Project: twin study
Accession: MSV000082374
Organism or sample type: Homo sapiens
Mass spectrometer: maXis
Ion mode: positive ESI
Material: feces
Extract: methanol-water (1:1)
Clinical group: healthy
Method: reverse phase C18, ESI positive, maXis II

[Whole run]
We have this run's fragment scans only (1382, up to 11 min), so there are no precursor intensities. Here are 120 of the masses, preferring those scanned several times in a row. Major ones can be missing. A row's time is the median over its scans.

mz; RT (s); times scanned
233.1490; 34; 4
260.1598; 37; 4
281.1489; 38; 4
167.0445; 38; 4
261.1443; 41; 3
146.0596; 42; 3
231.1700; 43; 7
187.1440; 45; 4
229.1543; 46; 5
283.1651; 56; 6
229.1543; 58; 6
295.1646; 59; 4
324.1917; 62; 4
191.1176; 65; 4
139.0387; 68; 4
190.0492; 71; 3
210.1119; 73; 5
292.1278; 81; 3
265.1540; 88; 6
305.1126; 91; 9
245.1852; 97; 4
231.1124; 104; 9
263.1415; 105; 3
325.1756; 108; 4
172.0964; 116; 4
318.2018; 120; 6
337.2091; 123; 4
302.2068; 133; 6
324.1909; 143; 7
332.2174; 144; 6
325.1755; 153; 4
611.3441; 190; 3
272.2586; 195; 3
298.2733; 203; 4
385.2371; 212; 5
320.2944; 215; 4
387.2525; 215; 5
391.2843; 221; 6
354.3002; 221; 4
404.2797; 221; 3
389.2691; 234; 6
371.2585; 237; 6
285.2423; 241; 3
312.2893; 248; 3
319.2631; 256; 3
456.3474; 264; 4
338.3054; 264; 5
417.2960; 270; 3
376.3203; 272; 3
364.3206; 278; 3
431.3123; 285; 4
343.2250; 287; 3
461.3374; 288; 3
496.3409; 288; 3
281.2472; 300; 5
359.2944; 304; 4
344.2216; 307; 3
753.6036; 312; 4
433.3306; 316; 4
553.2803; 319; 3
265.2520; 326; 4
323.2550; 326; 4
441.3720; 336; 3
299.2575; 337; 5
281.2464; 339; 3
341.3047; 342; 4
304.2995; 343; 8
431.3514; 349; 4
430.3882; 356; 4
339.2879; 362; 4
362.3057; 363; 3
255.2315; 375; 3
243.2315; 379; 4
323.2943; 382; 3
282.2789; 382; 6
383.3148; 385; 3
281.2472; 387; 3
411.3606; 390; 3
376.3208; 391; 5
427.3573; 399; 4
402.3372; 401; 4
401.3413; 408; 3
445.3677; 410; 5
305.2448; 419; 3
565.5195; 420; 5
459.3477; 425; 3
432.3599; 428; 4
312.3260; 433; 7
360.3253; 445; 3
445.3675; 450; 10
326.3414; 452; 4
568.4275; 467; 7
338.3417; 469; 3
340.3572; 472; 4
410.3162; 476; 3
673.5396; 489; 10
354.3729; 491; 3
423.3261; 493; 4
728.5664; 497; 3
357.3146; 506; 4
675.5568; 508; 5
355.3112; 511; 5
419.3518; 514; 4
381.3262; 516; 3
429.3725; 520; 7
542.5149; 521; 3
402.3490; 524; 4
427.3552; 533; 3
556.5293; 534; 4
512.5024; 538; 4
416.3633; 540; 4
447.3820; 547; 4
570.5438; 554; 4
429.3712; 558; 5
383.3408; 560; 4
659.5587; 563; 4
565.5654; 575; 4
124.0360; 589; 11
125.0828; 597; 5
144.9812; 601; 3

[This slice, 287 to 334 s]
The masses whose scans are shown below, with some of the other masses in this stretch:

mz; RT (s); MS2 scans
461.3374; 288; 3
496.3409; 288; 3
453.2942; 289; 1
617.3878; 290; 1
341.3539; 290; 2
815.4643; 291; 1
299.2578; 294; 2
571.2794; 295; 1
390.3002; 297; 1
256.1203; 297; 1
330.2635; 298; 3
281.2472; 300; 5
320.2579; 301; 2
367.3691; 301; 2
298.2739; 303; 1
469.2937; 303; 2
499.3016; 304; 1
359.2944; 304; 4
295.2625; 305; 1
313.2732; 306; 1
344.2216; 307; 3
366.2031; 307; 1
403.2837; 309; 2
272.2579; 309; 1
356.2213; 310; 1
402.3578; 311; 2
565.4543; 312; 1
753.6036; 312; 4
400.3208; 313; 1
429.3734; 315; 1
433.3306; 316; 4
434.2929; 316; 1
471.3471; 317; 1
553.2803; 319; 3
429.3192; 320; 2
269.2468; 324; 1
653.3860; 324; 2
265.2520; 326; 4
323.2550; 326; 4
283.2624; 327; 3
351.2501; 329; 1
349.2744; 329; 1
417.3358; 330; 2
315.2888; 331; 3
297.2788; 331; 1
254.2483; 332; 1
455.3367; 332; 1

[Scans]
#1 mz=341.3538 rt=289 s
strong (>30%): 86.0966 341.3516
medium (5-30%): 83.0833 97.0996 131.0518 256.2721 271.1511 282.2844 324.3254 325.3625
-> Ion formula probably C21H45N2O+. This scan alone may not settle the call.

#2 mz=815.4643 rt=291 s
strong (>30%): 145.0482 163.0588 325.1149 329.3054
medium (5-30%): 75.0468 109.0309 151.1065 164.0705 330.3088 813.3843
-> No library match. No formula scored well. Low-mass fragments fit 151.1065 C5H15N2O3+.

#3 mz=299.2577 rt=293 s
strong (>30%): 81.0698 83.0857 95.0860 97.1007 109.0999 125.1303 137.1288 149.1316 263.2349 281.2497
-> Composition C18H35O3+; not identified further.

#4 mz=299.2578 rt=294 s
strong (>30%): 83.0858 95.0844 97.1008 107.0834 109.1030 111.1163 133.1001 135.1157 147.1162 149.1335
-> Composition C18H35O3+; not identified further.
Peaks: 147.1162: C11H15+; 135.1157: C10H15+; 133.1001: C10H13+; 111.1163: C8H15+ (C10H20O3 lost); 97.1008: C7H13+; 95.0844: C7H11+; 83.0858: C6H11+

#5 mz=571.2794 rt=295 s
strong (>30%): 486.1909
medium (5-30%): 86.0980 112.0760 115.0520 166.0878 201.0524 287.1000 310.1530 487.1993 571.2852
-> [M+H]+ of C34H38N2O6; a weak lead is O=C(C1C=CC(c2ccc3c(c2)OCO3)C(C=Cc2ccc3c(c2)OCO3)C1C(=O)N1CCCCC1)N1CCCCC1 or something close to it. Class: Benzodioxoles. This scan alone may not settle the call.
Peaks: 571.2852: C34H39N2O6+ precursor; 487.1993: C32H27N2O3+; 486.1909: C29H28NO6+ (C5H11N lost); 310.1530: C15H22N2O5+•; 112.0760: C6H10NO+
Ranked candidates for C34H38N2O6 [M+H]+: O=C(C1C=CC(c2ccc3c(c2)OCO3)C(C=Cc2ccc3c(c2)OCO3)C1C(=O)N1CCCCC1)N1CCCCC1 0.26; O=C(C1C=CC(c2ccc3c(c2)OCO3)C(C(=O)N2CCCCC2)C1C=Cc1ccc2c(c1)OCO2)N1CCCCC1 0.12; Pipercyclobutanamide A(rel), O=C(C=CC1C(C=Cc2ccc3c(c2)OCO3)C(C(=O)N2CCCCC2)C1c1ccc2c(c1)OCO2)N1CCCCC1 0.05; O=C(C=CC1C(c2ccc3c(c2)OCO3)C=CC(C(=O)N2CCCCC2)C1c1ccc2c(c1)OCO2)N1CCCCC1 0.04; O=C(C1C(C=Cc2ccc3c(c2)OCO3)C(C=Cc2ccc3c(c2)OCO3)C1C(=O)N1CCCCC1)N1CCCCC1 0.03; none of these 0.50

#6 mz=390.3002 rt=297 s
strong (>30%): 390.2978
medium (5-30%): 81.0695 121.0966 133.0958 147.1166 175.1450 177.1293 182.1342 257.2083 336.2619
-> Composition C24H40NO3+; not identified further.

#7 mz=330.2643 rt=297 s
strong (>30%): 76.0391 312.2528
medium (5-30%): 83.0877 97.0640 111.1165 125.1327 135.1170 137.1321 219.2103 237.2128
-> Tentative: 3-hydroxyhexadecanoyl glycine (C18H35NO4, [M+H]+), CCCCCCCCCCCCCC(O)CC(=O)NCC(=O)O, or a close isomer. Branching and double-bond position are not determined by this spectrum. (Organic acids and derivatives > Carboxylic acids and derivatives).
Peaks: 312.2528: C18H34NO3+ (H2O lost); 219.2103: C16H27+; 137.1321: C10H17+ (C8H19NO4 lost); 135.1170: C10H15+; 125.1327: C9H17+; 111.1165: C8H15+; 97.0640: C6H9O+; 76.0391: C2H6NO2+

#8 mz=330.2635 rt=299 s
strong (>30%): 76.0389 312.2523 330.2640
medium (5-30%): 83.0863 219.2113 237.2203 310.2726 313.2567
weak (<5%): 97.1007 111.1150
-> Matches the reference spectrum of 3-hydroxyhexadecanoyl glycine. Formula C18H35NO4, ion [M+H]+, structure CCCCCCCCCCCCCC(O)CC(=O)NCC(=O)O. The spectrum does not place double bonds or branches. Belongs to Organic acids and derivatives / Carboxylic acids and derivatives.
Peaks: 330.2640: C18H36NO4+ precursor; 312.2523: C18H34NO3+ (H2O lost); 237.2203: C16H29O+ (C2H7NO3 lost); 219.2113: C16H27+; 97.1007: C7H13+; 83.0863: C6H11+; 76.0389: C2H6NO2+

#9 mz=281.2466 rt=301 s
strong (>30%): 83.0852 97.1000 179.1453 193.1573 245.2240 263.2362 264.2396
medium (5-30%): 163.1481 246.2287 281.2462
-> Composition C18H33O2+; not identified further.

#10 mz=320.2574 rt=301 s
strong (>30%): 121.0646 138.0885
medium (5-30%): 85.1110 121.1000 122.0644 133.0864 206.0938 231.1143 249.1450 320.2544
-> Composition C20H34NO2+; not identified further.
Peaks: 320.2544: C20H34NO2+ precursor; 121.1000: C9H13+ (C11H21NO2 lost); 121.0646: C8H9O+ (C12H25NO lost)

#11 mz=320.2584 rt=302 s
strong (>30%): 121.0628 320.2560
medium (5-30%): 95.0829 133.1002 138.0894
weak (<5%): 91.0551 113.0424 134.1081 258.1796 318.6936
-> Composition C20H34NO2+; not identified further. This scan alone may not settle the call.

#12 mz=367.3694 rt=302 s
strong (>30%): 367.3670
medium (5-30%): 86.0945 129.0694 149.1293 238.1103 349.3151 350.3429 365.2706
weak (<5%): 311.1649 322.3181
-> Ion formula probably C23H47N2O+. This scan alone may not settle the call.

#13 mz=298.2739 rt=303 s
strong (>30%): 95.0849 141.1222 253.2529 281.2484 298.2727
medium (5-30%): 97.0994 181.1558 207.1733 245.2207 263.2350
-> Composition C18H36NO2+; not identified further.

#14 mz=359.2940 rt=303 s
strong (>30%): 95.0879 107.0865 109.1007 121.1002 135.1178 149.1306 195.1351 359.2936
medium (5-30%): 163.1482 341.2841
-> Composition C24H39O2+; not identified further.

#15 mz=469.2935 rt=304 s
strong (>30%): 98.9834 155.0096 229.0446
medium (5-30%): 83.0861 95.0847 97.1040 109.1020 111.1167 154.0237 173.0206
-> A weak lead: LPG O-16:1, C22H45O8P, [M+H]+.
Peaks: 173.0206: C3H10O6P+; 155.0096: C3H8O5P+; 111.1167: C8H15+; 109.1020: C8H13+; 98.9834: H4O4P+; 95.0847: C7H11+; 83.0861: C6H11+

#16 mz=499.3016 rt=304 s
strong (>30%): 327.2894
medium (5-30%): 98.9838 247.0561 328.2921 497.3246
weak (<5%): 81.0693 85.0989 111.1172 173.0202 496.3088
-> A weak lead: LPG 17:0, C23H47O9P, [M+H]+.
Peaks: 327.2894: C20H39O3+ (C3H9O6P lost); 247.0561: C6H16O8P+; 98.9838: H4O4P+; 81.0693: C6H9+

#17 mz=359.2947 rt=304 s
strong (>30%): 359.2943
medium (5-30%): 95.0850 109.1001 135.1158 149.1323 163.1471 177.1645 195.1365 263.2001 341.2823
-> Lithocholic acid, C24H40O3, [M+H-H2O]+, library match (level 2). SMILES CC(CCC(=O)O)C1CCC2C3CCC4CC(O)CCC4(C)C3CCC12C. Class: Steroids and steroid derivatives.
Peaks: 359.2943: C24H39O2+ precursor; 341.2823: C24H37O+ (H2O lost); 263.2001: C17H27O2+ (C7H12 lost); 195.1365: C12H19O2+ (C12H20 lost); 177.1645: C13H21+ (C11H18O2 lost); 163.1471: C12H19+ (C12H20O2 lost); 149.1323: C11H17+; 135.1158: C10H15+; 109.1001: C8H13+; 95.0850: C7H11+

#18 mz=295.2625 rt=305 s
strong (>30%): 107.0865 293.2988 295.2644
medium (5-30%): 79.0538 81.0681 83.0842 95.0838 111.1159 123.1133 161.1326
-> Composition C19H35O2+; not identified further. Much of the strong signal is not assigned to this ion.

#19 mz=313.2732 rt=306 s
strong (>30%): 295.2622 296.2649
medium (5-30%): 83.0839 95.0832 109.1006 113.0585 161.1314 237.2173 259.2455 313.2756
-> Ion C19H37O3+, likely [M+H]+ of C19H36O3; structure open.
Peaks: 313.2756: C19H37O3+ precursor; 295.2622: C19H35O2+ (H2O lost); 161.1314: C12H17+; 113.0585: C6H9O2+; 109.1006: C8H13+

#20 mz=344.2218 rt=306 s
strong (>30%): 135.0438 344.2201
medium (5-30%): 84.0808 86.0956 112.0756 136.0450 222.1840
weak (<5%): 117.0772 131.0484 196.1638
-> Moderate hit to Piperolein B, O=C(CCCCCCC=Cc1ccc2c(c1)OCO2)N1CCCCC1; C21H29NO3 as [M+H]+. The formula is firmer than the structure. Class: Benzodioxoles.
Peaks: 344.2201: C21H30NO3+ precursor; 222.1840: C14H24NO+ (C7H6O2 lost); 135.0438: C8H7O2+; 112.0756: C6H10NO+; 86.0956: C5H12N+; 84.0808: C5H10N+

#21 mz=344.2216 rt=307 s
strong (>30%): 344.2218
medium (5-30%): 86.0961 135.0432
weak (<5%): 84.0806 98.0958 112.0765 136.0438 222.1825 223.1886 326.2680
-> [M+H]+ of Piperolein B (C21H29NO3); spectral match. O=C(CCCCCCC=Cc1ccc2c(c1)OCO2)N1CCCCC1. Belongs to Benzodioxoles.
Peaks: 344.2218: C21H30NO3+ precursor; 135.0432: C8H7O2+; 112.0765: C6H10NO+; 98.0958: C6H12N+; 86.0961: C5H12N+; 84.0806: C5H10N+ tetrahydropyridinium (piperidine type)

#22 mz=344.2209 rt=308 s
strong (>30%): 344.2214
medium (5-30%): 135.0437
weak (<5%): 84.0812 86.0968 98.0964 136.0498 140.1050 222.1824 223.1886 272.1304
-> [M+H]+ of C21H29NO3; best candidate, uncertain: Piperolein B, O=C(CCCCCCC=Cc1ccc2c(c1)OCO2)N1CCCCC1. Class: Benzodioxoles.
Peaks: 344.2214: C21H30NO3+ precursor; 135.0437: C8H7O2+; 98.0964: C6H12N+; 86.0968: C5H12N+; 84.0812: C5H10N+
Ranked candidates for C21H29NO3 [M+H]+: Piperolein B, O=C(CCCCCCC=Cc1ccc2c(c1)OCO2)N1CCCCC1 0.69; O=C(CCCCCCCC=Cc1ccc2c(c1)OCO2)N1CCCC1 0.04; none of these 0.27

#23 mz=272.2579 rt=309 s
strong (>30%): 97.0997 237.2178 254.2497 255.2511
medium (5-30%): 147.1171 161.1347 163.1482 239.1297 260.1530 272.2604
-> Composition C16H34NO2+; not identified further. This scan alone may not settle the call.

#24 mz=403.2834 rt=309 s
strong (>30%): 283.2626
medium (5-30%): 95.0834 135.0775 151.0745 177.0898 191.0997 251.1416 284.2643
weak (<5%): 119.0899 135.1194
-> Ion C25H39O4+, likely [M+H]+ of C25H38O4; structure open.
Peaks: 283.2626: C18H35O2+ (C7H4O2 lost); 177.0898: C11H13O2+; 151.0745: C9H11O2+

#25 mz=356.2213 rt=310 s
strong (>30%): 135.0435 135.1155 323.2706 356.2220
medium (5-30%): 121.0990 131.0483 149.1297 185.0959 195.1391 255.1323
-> Composition C22H30NO3+; not identified further.

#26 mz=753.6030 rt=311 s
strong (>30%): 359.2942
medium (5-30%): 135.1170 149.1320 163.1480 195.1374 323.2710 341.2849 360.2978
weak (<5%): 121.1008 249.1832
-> Composition C48H81O6+; not identified further. Class: Steroids and steroid derivatives.
Peaks: 359.2942: C24H39O2+; 341.2849: C24H37O+; 323.2710: C24H35+; 249.1832: C16H25O2+; 195.1374: C12H19O2+; 163.1480: C12H19+; 149.1320: C11H17+; 135.1170: C10H15+; 121.1008: C9H13+

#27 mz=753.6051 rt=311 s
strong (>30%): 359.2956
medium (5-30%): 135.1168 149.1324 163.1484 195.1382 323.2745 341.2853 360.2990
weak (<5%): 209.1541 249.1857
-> Composition C48H81O6+; not identified further. Class: Steroids and steroid derivatives.
Peaks: 359.2956: C24H39O2+; 341.2853: C24H37O+; 323.2745: C24H35+; 249.1857: C16H25O2+; 209.1541: C13H21O2+; 195.1382: C12H19O2+; 163.1484: C12H19+; 149.1324: C11H17+; 135.1168: C10H15+

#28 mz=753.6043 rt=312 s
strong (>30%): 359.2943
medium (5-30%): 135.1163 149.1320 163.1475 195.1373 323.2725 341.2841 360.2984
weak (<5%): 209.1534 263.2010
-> Composition C48H81O6+; not identified further. Class: Steroids and steroid derivatives.
Peaks: 359.2943: C24H39O2+; 341.2841: C24H37O+; 323.2725: C24H35+; 263.2010: C17H27O2+; 209.1534: C13H21O2+; 195.1373: C12H19O2+; 163.1475: C12H19+; 149.1320: C11H17+; 135.1163: C10H15+

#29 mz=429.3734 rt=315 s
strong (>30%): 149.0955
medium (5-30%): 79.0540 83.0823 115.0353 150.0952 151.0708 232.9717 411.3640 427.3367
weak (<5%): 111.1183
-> Ion formula probably C29H49O2+.
Peaks: 411.3640: C29H47O+ (H2O lost); 149.0955: C10H13O+; 79.0540: C6H7+

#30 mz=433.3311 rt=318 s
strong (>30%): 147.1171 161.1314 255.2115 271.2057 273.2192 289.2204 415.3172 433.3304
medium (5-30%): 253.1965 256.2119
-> Composition C27H45O4+; not identified further.
Peaks: 433.3304: C27H45O4+ precursor; 415.3172: C27H43O3+ (H2O lost); 273.2192: C19H29O+ (C8H16O3 lost); 271.2057: C19H27O+ (C8H18O3 lost); 255.2115: C19H27+ (C8H18O4 lost); 161.1314: C12H17+; 147.1171: C11H15+

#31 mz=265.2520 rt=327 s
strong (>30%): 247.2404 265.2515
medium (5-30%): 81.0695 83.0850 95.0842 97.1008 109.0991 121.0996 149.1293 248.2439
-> Composition C18H33O+; not identified further. Class: Fatty Acyls.
Peaks: 265.2515: C18H33O+ precursor; 247.2404: C18H31+ (H2O lost); 97.1008: C7H13+ (C11H20O lost); 95.0842: C7H11+ (C11H22O lost); 83.0850: C6H11+ (C12H22O lost); 81.0695: C6H9+ (C12H24O lost)

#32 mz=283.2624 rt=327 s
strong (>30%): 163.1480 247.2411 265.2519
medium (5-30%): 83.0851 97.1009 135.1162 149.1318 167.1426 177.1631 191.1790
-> Composition C18H35O2+; not identified further.
Peaks: 265.2519: C18H33O+ (H2O lost); 247.2411: C18H31+ (2 H2O lost); 167.1426: C11H19O+ (C7H16O lost); 149.1318: C11H17+; 135.1162: C10H15+; 97.1009: C7H13+ (C11H22O2 lost); 83.0851: C6H11+

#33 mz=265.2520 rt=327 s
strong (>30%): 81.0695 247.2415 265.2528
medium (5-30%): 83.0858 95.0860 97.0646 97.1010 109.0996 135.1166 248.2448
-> Composition C18H33O+; not identified further. Class: Fatty Acyls.
Peaks: 265.2528: C18H33O+ precursor; 247.2415: C18H31+ (H2O lost); 135.1166: C10H15+ (C8H18O lost); 97.1010: C7H13+ (C11H20O lost); 97.0646: C6H9O+ (C12H24 lost); 95.0860: C7H11+ (C11H22O lost); 83.0858: C6H11+ (C12H22O lost); 81.0695: C6H9+ (C12H24O lost)

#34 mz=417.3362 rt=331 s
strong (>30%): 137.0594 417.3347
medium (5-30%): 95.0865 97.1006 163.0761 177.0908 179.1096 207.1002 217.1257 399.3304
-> Composition C27H45O3+; not identified further.
Peaks: 417.3347: C27H45O3+ precursor; 207.1002: C12H15O3+; 177.0908: C11H13O2+; 163.0761: C10H11O2+; 137.0594: C8H9O2+; 97.1006: C7H13+; 95.0865: C7H11+

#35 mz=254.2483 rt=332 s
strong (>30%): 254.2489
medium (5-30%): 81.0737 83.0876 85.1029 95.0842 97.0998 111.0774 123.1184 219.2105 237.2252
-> Composition C16H32NO+; not identified further. This scan alone may not settle the call.

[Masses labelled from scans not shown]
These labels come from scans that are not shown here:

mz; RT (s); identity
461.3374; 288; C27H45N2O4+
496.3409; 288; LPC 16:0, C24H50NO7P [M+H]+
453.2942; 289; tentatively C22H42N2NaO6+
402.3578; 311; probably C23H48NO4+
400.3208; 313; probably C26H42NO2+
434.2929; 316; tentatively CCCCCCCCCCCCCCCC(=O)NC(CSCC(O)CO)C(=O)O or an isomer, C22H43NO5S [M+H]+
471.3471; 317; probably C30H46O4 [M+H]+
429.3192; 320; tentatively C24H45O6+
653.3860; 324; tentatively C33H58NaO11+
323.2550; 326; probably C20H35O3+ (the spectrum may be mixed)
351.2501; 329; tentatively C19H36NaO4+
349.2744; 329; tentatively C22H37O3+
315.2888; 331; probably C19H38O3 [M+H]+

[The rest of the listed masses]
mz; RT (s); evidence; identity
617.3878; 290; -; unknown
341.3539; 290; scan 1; tentatively C21H45N2O+
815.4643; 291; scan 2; unknown
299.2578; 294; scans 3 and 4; probably C18H35O3+
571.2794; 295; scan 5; tentatively O=C(C1C=CC(c2ccc3c(c2)OCO3)C(C=Cc2ccc3c(c2)OCO3)C1C(=O)N1CCCCC1)N1CCCCC1 or an isomer, C34H38N2O6 [M+H]+
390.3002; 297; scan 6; probably C24H40NO3+
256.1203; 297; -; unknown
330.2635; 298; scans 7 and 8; putatively 3-hydroxyhexadecanoyl glycine or an isomer, C18H35NO4 [M+H]+
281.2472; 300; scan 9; probably C18H33O2+
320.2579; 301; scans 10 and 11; C20H34NO2+
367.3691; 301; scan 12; tentatively C23H47N2O+
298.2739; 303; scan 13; probably C18H36NO2+
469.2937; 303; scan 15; tentatively LPG O-16:1, C22H45O8P [M+H]+
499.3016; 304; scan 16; tentatively LPG 17:0, C23H47O9P [M+H]+
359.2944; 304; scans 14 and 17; putatively Lithocholic acid, C24H40O3 [M+H-H2O]+
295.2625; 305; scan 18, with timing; probably [M+H-H2O]+ of the molecule that gives 313.2732 (C19H36O3)
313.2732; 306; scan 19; probably C19H36O3 [M+H]+
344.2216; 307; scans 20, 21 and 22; putatively Piperolein B, C21H29NO3 [M+H]+
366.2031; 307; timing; probably [M+Na]+ of the molecule that gives 344.2216 (putatively Piperolein B)
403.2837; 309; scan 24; probably C25H38O4 [M+H]+
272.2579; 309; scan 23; probably C16H34NO2+
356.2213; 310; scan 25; probably C22H30NO3+
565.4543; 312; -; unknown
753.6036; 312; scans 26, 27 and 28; C48H81O6+
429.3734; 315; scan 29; tentatively C29H49O2+
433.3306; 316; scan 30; C27H45O4+
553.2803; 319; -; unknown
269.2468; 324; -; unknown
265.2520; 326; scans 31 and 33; C18H33O+
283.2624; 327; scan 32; C18H35O2+
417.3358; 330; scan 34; C27H45O3+
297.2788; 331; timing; probably [M+H-H2O]+ of the molecule that gives 315.2888 (C19H38O3)
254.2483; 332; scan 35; probably C16H32NO+
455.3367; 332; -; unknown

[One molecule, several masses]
- At 306 s, 2 masses probably come from one molecule, C19H36O3: 313.2732 [M+H]+ and 295.2625 [M+H-H2O]+.
- At 307 s, 2 masses probably come from one molecule, putatively Piperolein B (C21H29NO3): 344.2216 [M+H]+ and 366.2031 [M+Na]+.
- At 331 s, 2 masses probably come from one molecule, C19H38O3: 315.2888 [M+H]+ and 297.2788 [M+H-H2O]+.